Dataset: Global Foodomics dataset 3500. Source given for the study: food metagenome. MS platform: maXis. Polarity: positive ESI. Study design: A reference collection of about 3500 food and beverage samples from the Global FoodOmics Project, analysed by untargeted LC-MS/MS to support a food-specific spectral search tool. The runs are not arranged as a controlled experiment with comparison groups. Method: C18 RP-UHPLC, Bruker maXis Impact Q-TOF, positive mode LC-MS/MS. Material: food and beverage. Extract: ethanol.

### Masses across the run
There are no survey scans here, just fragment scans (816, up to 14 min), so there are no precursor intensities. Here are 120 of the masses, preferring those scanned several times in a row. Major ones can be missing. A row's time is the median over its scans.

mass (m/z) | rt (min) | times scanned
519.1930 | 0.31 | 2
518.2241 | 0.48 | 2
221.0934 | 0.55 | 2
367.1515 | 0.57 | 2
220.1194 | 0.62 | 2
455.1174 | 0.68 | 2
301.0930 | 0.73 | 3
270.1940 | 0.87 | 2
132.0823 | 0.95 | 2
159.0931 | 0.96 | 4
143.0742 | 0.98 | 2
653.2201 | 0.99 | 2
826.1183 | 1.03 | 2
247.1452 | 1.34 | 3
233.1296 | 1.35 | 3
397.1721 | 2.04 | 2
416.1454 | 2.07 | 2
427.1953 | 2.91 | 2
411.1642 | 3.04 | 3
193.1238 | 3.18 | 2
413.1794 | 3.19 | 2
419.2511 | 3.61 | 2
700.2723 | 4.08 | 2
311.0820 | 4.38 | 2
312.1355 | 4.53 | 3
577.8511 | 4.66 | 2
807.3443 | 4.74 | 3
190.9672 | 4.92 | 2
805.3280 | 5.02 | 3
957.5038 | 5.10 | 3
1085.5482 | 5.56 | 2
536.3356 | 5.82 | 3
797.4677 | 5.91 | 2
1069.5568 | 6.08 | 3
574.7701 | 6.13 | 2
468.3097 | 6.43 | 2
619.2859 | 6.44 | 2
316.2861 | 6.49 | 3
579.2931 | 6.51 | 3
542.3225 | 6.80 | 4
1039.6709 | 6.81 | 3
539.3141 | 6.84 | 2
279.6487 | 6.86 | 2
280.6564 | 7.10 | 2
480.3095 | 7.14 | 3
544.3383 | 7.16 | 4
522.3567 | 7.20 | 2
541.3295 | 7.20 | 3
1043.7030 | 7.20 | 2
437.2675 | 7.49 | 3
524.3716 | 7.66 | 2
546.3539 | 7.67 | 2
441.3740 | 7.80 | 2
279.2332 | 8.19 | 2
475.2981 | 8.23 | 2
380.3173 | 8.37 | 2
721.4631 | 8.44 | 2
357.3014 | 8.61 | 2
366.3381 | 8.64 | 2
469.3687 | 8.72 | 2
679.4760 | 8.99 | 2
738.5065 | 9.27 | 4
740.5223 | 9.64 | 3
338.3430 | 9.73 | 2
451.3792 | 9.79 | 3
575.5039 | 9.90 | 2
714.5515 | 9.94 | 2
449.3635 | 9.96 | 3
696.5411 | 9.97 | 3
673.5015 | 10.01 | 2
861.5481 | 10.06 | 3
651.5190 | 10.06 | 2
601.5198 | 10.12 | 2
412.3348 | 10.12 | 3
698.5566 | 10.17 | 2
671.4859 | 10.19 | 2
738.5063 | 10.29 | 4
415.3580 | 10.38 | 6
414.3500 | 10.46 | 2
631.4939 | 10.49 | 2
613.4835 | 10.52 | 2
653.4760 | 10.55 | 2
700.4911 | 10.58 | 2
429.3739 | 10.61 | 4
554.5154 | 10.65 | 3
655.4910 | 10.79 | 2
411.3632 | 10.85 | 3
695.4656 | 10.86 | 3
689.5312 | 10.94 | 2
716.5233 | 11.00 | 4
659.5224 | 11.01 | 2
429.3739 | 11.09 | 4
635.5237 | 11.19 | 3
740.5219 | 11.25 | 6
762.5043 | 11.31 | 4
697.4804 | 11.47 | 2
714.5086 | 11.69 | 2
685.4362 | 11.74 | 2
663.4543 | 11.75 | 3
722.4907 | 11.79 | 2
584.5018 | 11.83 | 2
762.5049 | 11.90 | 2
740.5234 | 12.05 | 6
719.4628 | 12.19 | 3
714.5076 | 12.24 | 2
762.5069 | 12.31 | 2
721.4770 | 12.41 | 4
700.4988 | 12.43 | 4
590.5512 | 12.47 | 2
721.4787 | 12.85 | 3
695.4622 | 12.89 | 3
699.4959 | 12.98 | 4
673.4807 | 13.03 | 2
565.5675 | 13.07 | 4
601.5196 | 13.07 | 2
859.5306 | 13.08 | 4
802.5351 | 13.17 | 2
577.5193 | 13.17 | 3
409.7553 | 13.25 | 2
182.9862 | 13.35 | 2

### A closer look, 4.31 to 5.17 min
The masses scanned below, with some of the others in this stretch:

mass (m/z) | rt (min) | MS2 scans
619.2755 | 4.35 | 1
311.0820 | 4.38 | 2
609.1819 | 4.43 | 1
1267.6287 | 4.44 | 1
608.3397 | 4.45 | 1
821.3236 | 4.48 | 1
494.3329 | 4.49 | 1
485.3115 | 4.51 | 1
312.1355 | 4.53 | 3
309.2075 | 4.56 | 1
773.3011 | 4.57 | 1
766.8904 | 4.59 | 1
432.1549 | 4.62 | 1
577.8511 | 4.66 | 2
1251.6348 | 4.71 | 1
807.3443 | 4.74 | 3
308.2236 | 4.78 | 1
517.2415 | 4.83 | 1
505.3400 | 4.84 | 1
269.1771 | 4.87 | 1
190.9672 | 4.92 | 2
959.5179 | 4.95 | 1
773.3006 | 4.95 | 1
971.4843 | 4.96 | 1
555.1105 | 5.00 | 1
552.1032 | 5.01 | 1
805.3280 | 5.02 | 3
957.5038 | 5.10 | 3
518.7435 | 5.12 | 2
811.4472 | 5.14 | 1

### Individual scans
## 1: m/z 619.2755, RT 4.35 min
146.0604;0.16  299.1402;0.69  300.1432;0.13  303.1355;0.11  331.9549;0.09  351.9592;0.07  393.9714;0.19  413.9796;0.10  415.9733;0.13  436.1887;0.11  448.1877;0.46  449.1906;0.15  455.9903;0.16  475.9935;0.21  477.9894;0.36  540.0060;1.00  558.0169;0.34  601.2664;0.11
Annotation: Best ion formula, uncertain: C33H39N4O8+. This scan alone may not settle the call. Some main peaks are unassigned, so the spectrum may be mixed.

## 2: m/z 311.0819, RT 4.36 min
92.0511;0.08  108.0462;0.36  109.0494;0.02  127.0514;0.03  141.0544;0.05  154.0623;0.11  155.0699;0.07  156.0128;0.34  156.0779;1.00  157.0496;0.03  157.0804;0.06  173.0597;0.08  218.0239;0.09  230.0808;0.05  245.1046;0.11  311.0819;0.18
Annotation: Likely Sulfadimethoxine, COc1cc(NS(=O)(=O)c2ccc(N)cc2)nc(OC)n1 (C12H14N4O4S, [M+H]+). Likely class: Benzene and substituted derivatives.
Structure candidates for C12H14N4O4S [M+H]+, most likely first: Sulfadimethoxine, COc1cc(NS(=O)(=O)c2ccc(N)cc2)nc(OC)n1: 79% | sulphamoprine, COc1cc(OC)nc(NS(=O)(=O)c2ccc(N)cc2)n1: 9% | Sulfadoxine, COc1ncnc(NS(=O)(=O)c2ccc(N)cc2)c1OC: 5% | other: 7%
Assigned peaks: 311.0819: C12H15N4O4S+ precursor | 245.1046: C12H13N4O2+ (H2O2S lost) | 218.0239: C6H8N3O4S+ (*S(=O)(=O)Nc1cc(OC)nc(OC)n1) | 156.0779: C6H10N3O2+ (*Nc1cc(OC)nc(OC)n1) | 156.0128: C6H6NO2S+ (*S(=O)(=O)c1ccc(N)cc1) | 154.0623: C6H8N3O2+ (*Nc1cc(OC)nc(OC)n1) | 108.0462: C6H6NO+ | 92.0511: C6H6N+ (*c1ccc(N)cc1)

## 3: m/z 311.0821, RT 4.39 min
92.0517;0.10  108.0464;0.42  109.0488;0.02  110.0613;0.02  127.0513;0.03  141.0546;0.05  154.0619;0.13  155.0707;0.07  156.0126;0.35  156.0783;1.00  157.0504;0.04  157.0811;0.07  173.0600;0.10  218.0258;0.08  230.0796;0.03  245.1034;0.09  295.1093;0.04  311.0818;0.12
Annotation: Likely Sulfadimethoxine, COc1cc(NS(=O)(=O)c2ccc(N)cc2)nc(OC)n1 (C12H14N4O4S, [M+H]+). Likely class: Benzene and substituted derivatives.
Structure candidates for C12H14N4O4S [M+H]+, most likely first: Sulfadimethoxine, COc1cc(NS(=O)(=O)c2ccc(N)cc2)nc(OC)n1: 79% | sulphamoprine, COc1cc(OC)nc(NS(=O)(=O)c2ccc(N)cc2)n1: 9% | Sulfadoxine, COc1ncnc(NS(=O)(=O)c2ccc(N)cc2)c1OC: 5% | other: 7%
Assigned peaks: 311.0818: C12H15N4O4S+ precursor | 218.0258: C6H8N3O4S+ (*S(=O)(=O)Nc1cc(OC)nc(OC)n1) | 156.0783: C6H10N3O2+ (*Nc1cc(OC)nc(OC)n1) | 156.0126: C6H6NO2S+ (*S(=O)(=O)c1ccc(N)cc1) | 155.0707: C8H11O3+ (C4H4N4OS lost) | 154.0619: C6H8N3O2+ (*Nc1cc(OC)nc(OC)n1)

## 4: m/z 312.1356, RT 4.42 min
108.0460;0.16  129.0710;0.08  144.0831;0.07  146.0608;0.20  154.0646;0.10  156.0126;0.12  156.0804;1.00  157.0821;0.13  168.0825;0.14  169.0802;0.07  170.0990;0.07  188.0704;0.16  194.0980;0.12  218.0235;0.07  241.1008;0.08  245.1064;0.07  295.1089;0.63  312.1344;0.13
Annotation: Composition C17H18N3O3+; not identified further.

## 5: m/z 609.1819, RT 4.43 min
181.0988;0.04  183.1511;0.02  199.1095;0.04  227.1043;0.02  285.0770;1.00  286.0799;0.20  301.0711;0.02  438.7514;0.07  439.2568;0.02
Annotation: Likely formula C28H32O15 ([M+H]+, ion C28H33O15+). Likely class: Flavonoids.
Assigned peaks: 285.0770: C16H13O5+

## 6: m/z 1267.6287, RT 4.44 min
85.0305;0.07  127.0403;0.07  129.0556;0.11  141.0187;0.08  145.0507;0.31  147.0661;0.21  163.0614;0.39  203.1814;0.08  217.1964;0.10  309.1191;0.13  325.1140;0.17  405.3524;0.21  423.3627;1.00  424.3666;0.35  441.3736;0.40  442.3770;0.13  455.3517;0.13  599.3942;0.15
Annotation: Composition C60H99O28+; not identified further. Likely class: Prenol lipids.
Assigned peaks: 441.3736: C30H49O2+ | 405.3524: C30H45+ | 325.1140: C12H21O10+ | 309.1191: C12H21O9+ | 217.1964: C16H25+ | 203.1814: C15H23+ | 163.0614: C6H11O5+ | 147.0661: C6H11O4+ | 145.0507: C6H9O4+ | 141.0187: C6H5O4+ | 129.0556: C6H9O3+ | 127.0403: C6H7O3+

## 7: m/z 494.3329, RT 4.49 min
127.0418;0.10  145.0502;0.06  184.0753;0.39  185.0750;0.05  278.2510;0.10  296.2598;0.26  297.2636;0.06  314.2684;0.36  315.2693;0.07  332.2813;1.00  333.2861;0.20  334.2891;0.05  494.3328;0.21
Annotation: Losses from the precursor: C6H10O5 to 332.2813, C6H12O6 to 314.2684.

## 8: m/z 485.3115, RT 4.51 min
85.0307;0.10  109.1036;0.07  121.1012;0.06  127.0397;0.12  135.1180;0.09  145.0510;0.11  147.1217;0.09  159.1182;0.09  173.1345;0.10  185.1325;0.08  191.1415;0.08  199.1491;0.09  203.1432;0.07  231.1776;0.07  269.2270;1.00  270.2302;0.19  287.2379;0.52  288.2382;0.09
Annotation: Low-mass fragments fit 173.1345 C13H17+, 159.1182 C12H15+, 135.1180 C10H15+.

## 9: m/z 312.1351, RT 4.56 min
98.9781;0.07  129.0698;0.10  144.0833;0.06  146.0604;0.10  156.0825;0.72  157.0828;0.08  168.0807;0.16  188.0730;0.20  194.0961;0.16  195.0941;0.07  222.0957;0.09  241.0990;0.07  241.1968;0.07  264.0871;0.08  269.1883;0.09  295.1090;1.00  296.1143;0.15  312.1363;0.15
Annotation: Composition C17H18N3O3+; not identified further.
Assigned peaks: 312.1363: C17H18N3O3+ precursor | 295.1090: C17H15N2O3+ (NH3 lost) | 241.0990: C14H13N2O2+ (C3H5NO lost) | 195.0941: C13H11N2+ (C4H7NO3 lost) | 194.0961: C11H14O3+• | 188.0730: C11H10NO2+ (C6H8N2O lost) | 156.0825: C11H10N+ (C6H8N2O3 lost) | 146.0604: C9H8NO+ (C8H10N2O2 lost)

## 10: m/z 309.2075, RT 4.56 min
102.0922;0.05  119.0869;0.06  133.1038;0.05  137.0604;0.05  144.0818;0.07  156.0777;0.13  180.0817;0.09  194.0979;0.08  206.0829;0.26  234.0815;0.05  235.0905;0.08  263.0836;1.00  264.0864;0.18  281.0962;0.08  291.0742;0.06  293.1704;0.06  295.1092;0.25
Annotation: Best ion formula, uncertain: C18H29O4+. This spectrum alone may not be enough to confirm it. Some main peaks are unassigned, so the spectrum may be mixed.

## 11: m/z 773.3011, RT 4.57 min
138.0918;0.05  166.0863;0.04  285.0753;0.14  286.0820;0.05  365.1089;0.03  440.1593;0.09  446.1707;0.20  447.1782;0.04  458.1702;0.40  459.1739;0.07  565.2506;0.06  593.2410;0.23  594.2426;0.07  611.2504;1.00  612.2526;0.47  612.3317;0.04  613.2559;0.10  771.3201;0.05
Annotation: Losses from the precursor: C6H10O5 to 611.2504, C6H12O6 to 593.2410.

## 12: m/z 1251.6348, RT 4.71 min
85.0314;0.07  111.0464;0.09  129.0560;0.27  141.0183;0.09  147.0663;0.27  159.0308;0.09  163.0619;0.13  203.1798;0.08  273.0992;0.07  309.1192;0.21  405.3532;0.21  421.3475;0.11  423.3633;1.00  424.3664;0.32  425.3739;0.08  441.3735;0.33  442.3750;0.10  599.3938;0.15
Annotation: [M+H]+ of C60H98O27; a weak lead is CC1OC(OC2C(OC3C(OC4C(O)C(C(=O)O)OC(OC5CCC6(C)C(CCC7(C)C6CC=C6C8CC(C)(C)CCC8(CO)C(O)CC67C)C5(C)C)C4OC4OC(CO)C(O)C(O)C4O)OC(CO)C(O)C3O)OC(C)C(O)C2O)C(O)C(O)C1O or something close to it.
Assigned peaks: 441.3735: C30H49O2+ | 423.3633: C30H47O+ | 421.3475: C30H45O+ | 405.3532: C30H45+ | 309.1192: C12H21O9+ | 273.0992: C12H17O7+ | 203.1798: C15H23+ | 163.0619: C6H11O5+ | 159.0308: C6H7O5+ | 147.0663: C6H11O4+ | 129.0560: C6H9O3+

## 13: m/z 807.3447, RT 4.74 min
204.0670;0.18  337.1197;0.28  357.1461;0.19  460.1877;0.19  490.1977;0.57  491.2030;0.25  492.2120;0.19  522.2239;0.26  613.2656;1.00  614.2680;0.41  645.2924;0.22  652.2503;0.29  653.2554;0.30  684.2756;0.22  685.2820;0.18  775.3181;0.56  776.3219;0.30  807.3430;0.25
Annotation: Likely formula C41H50N4O13 ([M+H]+, ion C41H51N4O13+). Likely class: Tetrapyrroles and derivatives.
Structure candidates for C41H50N4O13 [M+H]+, most likely first: C=CC1=C(C)C(Cc2[nH]c(C3c4[nH]c(Cc5[nH]c(C=O)c(C)c5CCOC5OC(CO)C(O)C(O)C5O)c(C)c4C(=O)C3C(=O)OC)c(CCC(=O)O)c2C)NC1=O: 50% | other: 50%
Assigned peaks: 807.3430: C41H51N4O13+ precursor | 685.2820: C38H41N2O10+ (C3H10N2O3 lost) | 684.2756: C38H40N2O10+• | 653.2554: C34H39NO12+• | 645.2924: C34H45O12+ (C7H6N4O lost) | 522.2239: C22H36NO13+ | 492.2120: C21H34NO12+ | 490.1977: C21H32NO12+ | 357.1461: C19H21N2O5+ | 337.1197: C19H17N2O4+ | 204.0670: C11H10NO3+

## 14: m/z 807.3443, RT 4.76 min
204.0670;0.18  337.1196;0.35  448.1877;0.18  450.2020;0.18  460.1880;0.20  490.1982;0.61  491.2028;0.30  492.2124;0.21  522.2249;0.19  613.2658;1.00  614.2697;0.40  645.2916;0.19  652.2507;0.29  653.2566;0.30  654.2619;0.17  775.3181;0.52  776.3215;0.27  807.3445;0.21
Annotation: [M+H]+ of C41H50N4O13; a weak lead is C=CC1=C(C)C(Cc2[nH]c(C3c4[nH]c(Cc5[nH]c(C=O)c(C)c5CCOC5OC(CO)C(O)C(O)C5O)c(C)c4C(=O)C3C(=O)OC)c(CCC(=O)O)c2C)NC1=O or something close to it. Likely class: Tetrapyrroles and derivatives.
Assigned peaks: 807.3445: C41H51N4O13+ precursor | 654.2619: C34H40NO12+ (C7H11N3O lost) | 492.2124: C21H34NO12+ | 450.2020: C19H32NO11+ | 337.1196: C19H17N2O4+ | 204.0670: C11H10NO3+

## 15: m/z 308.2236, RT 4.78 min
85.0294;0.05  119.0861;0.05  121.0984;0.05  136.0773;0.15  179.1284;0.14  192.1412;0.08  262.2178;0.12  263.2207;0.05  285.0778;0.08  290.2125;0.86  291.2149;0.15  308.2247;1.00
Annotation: Likely formula C18H29NO3 ([M+H]+, ion C18H30NO3+).
Assigned peaks: 308.2247: C18H30NO3+ precursor | 290.2125: C18H28NO2+ (H2O lost) | 262.2178: C17H28NO+ (CH2O2 lost) | 136.0773: C8H10NO+ (C10H20O2 lost) | 119.0861: C9H11+ (C9H19NO3 lost) | 85.0294: C4H5O2+

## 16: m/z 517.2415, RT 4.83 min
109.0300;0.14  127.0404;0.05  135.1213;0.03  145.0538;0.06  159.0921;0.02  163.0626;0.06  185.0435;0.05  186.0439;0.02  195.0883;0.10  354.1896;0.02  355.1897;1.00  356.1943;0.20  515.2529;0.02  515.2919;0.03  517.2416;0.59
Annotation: Losses from the precursor: C6H10O5 to 355.1897. Low-mass fragments fit 127.0404 C6H7O3+, 109.0300 C6H5O2+.

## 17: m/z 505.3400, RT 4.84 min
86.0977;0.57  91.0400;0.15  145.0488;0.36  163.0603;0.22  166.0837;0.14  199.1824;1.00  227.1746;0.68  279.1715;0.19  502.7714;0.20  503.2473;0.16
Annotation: Low-mass fragments fit 91.0400 C3H7O3+, 86.0977 C5H12N+. Often a marker: 86.0977 (leucine or isoleucine immonium); isomers are possible.

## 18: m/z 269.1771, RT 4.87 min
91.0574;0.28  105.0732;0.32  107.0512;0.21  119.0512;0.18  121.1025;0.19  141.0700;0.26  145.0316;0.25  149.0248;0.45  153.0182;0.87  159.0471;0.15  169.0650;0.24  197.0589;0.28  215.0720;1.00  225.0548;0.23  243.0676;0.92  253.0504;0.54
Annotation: Best ion formula, uncertain: C15H25O4+. This scan alone may not settle the call. Some main peaks are unassigned, so the spectrum may be mixed.

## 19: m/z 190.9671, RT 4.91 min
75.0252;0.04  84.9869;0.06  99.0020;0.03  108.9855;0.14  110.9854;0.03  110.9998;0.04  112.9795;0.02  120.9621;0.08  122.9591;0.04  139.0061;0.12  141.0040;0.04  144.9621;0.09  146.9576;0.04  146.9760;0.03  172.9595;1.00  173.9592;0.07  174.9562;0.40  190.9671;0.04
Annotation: Likely formula C7H4Cl2O2 ([M+H]+, ion C7H5Cl2O2+).

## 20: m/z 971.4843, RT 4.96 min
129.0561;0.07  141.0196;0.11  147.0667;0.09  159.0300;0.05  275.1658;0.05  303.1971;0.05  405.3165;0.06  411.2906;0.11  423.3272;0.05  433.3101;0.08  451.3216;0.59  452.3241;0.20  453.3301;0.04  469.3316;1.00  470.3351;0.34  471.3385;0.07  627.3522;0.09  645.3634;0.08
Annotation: Composition C48H75O20+; not identified further.

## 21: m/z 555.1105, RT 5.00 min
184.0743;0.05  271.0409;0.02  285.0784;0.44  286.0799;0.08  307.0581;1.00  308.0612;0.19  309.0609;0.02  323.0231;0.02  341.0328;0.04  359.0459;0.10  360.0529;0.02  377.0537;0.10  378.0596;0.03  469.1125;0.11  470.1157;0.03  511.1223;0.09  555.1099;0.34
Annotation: Composition C25H24NaO13+; not identified further.

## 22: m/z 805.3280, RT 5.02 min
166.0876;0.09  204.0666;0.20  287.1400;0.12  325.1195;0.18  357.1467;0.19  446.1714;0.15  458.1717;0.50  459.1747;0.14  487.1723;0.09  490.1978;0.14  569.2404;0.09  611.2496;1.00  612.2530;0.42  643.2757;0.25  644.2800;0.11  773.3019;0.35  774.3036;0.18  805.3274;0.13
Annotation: Level 3: C41H48N4O13 | [M+H]+ | Ep-PxB-5 or isomer | C=CC1=C(C)C(=Cc2[nH]c(C3c4[nH]c(Cc5[nH]c(C=O)c(C)c5CCOC5OC(CO)C(O)C(O)C5O)c(C)c4C(=O)C3C(=O)OC)c(CCC(=O)O)c2C)NC1=O.
Assigned peaks: 805.3274: C41H49N4O13+ precursor | 490.1978: C21H32NO12+ | 446.1714: C19H28NO11+ | 357.1467: C19H21N2O5+ | 325.1195: C18H17N2O4+ | 287.1400: C16H19N2O3+ | 204.0666: C11H10NO3+ | 166.0876: C9H12NO2+

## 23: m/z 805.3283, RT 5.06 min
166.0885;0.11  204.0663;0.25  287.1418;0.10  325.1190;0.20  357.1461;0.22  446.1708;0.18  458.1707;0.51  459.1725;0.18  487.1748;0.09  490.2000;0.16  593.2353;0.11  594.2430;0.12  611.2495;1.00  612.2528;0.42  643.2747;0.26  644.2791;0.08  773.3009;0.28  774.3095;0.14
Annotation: [M+H]+ of C41H48N4O13. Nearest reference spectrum Ep-PxB-5, C=CC1=C(C)C(=Cc2[nH]c(C3c4[nH]c(Cc5[nH]c(C=O)c(C)c5CCOC5OC(CO)C(O)C(O)C5O)c(C)c4C(=O)C3C(=O)OC)c(CCC(=O)O)c2C)NC1=O; the fit is partial, so an isomer is as likely.
Assigned peaks: 490.2000: C27H28N3O6+ | 487.1748: C24H27N2O9+ | 458.1707: C20H28NO11+ | 446.1708: C19H28NO11+ | 357.1461: C19H21N2O5+ | 287.1418: C16H19N2O3+ | 204.0663: C11H10NO3+ | 166.0885: C9H12NO2+

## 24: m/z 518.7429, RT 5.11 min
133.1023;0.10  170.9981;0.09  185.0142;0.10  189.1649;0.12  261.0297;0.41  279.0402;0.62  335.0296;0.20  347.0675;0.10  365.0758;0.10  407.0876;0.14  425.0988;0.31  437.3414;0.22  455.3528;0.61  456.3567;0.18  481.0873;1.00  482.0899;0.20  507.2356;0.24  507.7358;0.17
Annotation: Low-mass fragments fit 133.1023 C10H13+.

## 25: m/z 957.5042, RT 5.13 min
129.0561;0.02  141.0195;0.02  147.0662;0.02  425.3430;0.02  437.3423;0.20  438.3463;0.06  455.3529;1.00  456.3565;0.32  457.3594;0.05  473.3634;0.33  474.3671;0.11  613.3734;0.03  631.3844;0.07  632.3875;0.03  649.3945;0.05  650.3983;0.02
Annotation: Likely formula C48H76O19 ([M+H]+, ion C48H77O19+).
Assigned peaks: 473.3634: C30H49O4+ | 455.3529: C30H47O3+ | 437.3423: C30H45O2+

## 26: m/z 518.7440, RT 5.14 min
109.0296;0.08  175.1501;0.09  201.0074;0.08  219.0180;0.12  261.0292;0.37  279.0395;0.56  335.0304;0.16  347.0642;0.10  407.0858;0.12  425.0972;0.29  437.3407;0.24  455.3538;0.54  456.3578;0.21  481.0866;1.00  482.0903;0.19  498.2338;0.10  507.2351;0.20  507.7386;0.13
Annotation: Low-mass fragments fit 109.0296 C6H5O2+.

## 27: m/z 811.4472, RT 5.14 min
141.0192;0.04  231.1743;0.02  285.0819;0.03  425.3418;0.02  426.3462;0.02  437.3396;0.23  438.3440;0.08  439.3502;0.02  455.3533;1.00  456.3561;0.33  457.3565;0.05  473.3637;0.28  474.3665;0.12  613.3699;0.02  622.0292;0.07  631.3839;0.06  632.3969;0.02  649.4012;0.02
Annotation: Likely formula C42H66O15 ([M+H]+, ion C42H67O15+). This scan alone may not settle the call.
Assigned peaks: 473.3637: C30H49O4+ | 455.3533: C30H47O3+ | 141.0192: C6H5O4+

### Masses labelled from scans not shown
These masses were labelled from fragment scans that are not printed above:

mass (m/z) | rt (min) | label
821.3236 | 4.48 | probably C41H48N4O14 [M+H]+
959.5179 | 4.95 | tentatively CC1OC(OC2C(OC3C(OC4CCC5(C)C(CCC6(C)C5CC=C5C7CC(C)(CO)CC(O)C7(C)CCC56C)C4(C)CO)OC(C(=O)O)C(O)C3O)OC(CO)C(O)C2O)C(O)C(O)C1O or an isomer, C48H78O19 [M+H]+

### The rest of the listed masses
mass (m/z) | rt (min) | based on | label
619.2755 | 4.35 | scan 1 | tentatively C33H39N4O8+ (the spectrum may be mixed)
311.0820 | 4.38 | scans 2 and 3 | likely Sulfadimethoxine, C12H14N4O4S [M+H]+, often an added standard
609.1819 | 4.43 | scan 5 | probably C28H32O15 [M+H]+
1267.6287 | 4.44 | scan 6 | C60H99O28+
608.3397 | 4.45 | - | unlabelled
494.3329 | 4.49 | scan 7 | unlabelled
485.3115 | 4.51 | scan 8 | unlabelled
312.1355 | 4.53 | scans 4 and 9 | probably C17H18N3O3+
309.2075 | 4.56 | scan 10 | tentatively C18H29O4+ (the spectrum may be mixed)
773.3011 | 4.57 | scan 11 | unlabelled
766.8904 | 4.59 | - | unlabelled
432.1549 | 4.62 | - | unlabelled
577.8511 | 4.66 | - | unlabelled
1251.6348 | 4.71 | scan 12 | tentatively CC1OC(OC2C(OC3C(OC4C(O)C(C(=O)O)OC(OC5CCC6(C)C(CCC7(C)C6CC=C6C8CC(C)(C)CCC8(CO)C(O)CC67C)C5(C)C)C4OC4OC(CO)C(O)C(O)C4O)OC(CO)C(O)C3O)OC(C)C(O)C2O)C(O)C(O)C1O or an isomer, C60H98O27 [M+H]+
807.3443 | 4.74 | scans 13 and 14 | tentatively C=CC1=C(C)C(Cc2[nH]c(C3c4[nH]c(Cc5[nH]c(C=O)c(C)c5CCOC5OC(CO)C(O)C(O)C5O)c(C)c4C(=O)C3C(=O)OC)c(CCC(=O)O)c2C)NC1=O or an isomer, C41H50N4O13 [M+H]+
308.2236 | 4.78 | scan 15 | probably C18H29NO3 [M+H]+
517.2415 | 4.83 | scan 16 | unlabelled
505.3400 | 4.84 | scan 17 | unlabelled
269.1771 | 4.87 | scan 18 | tentatively C15H25O4+ (the spectrum may be mixed)
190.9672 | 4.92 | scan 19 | probably C7H4Cl2O2 [M+H]+
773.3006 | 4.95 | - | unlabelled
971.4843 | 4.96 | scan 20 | probably C48H75O20+
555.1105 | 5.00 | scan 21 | probably C25H24NaO13+
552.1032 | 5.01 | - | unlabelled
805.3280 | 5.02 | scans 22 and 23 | tentatively Ep-PxB-5 or an isomer, C41H48N4O13 [M+H]+
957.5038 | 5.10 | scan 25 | probably C48H76O19 [M+H]+
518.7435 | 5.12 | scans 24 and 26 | unlabelled
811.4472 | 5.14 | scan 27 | probably C42H66O15 [M+H]+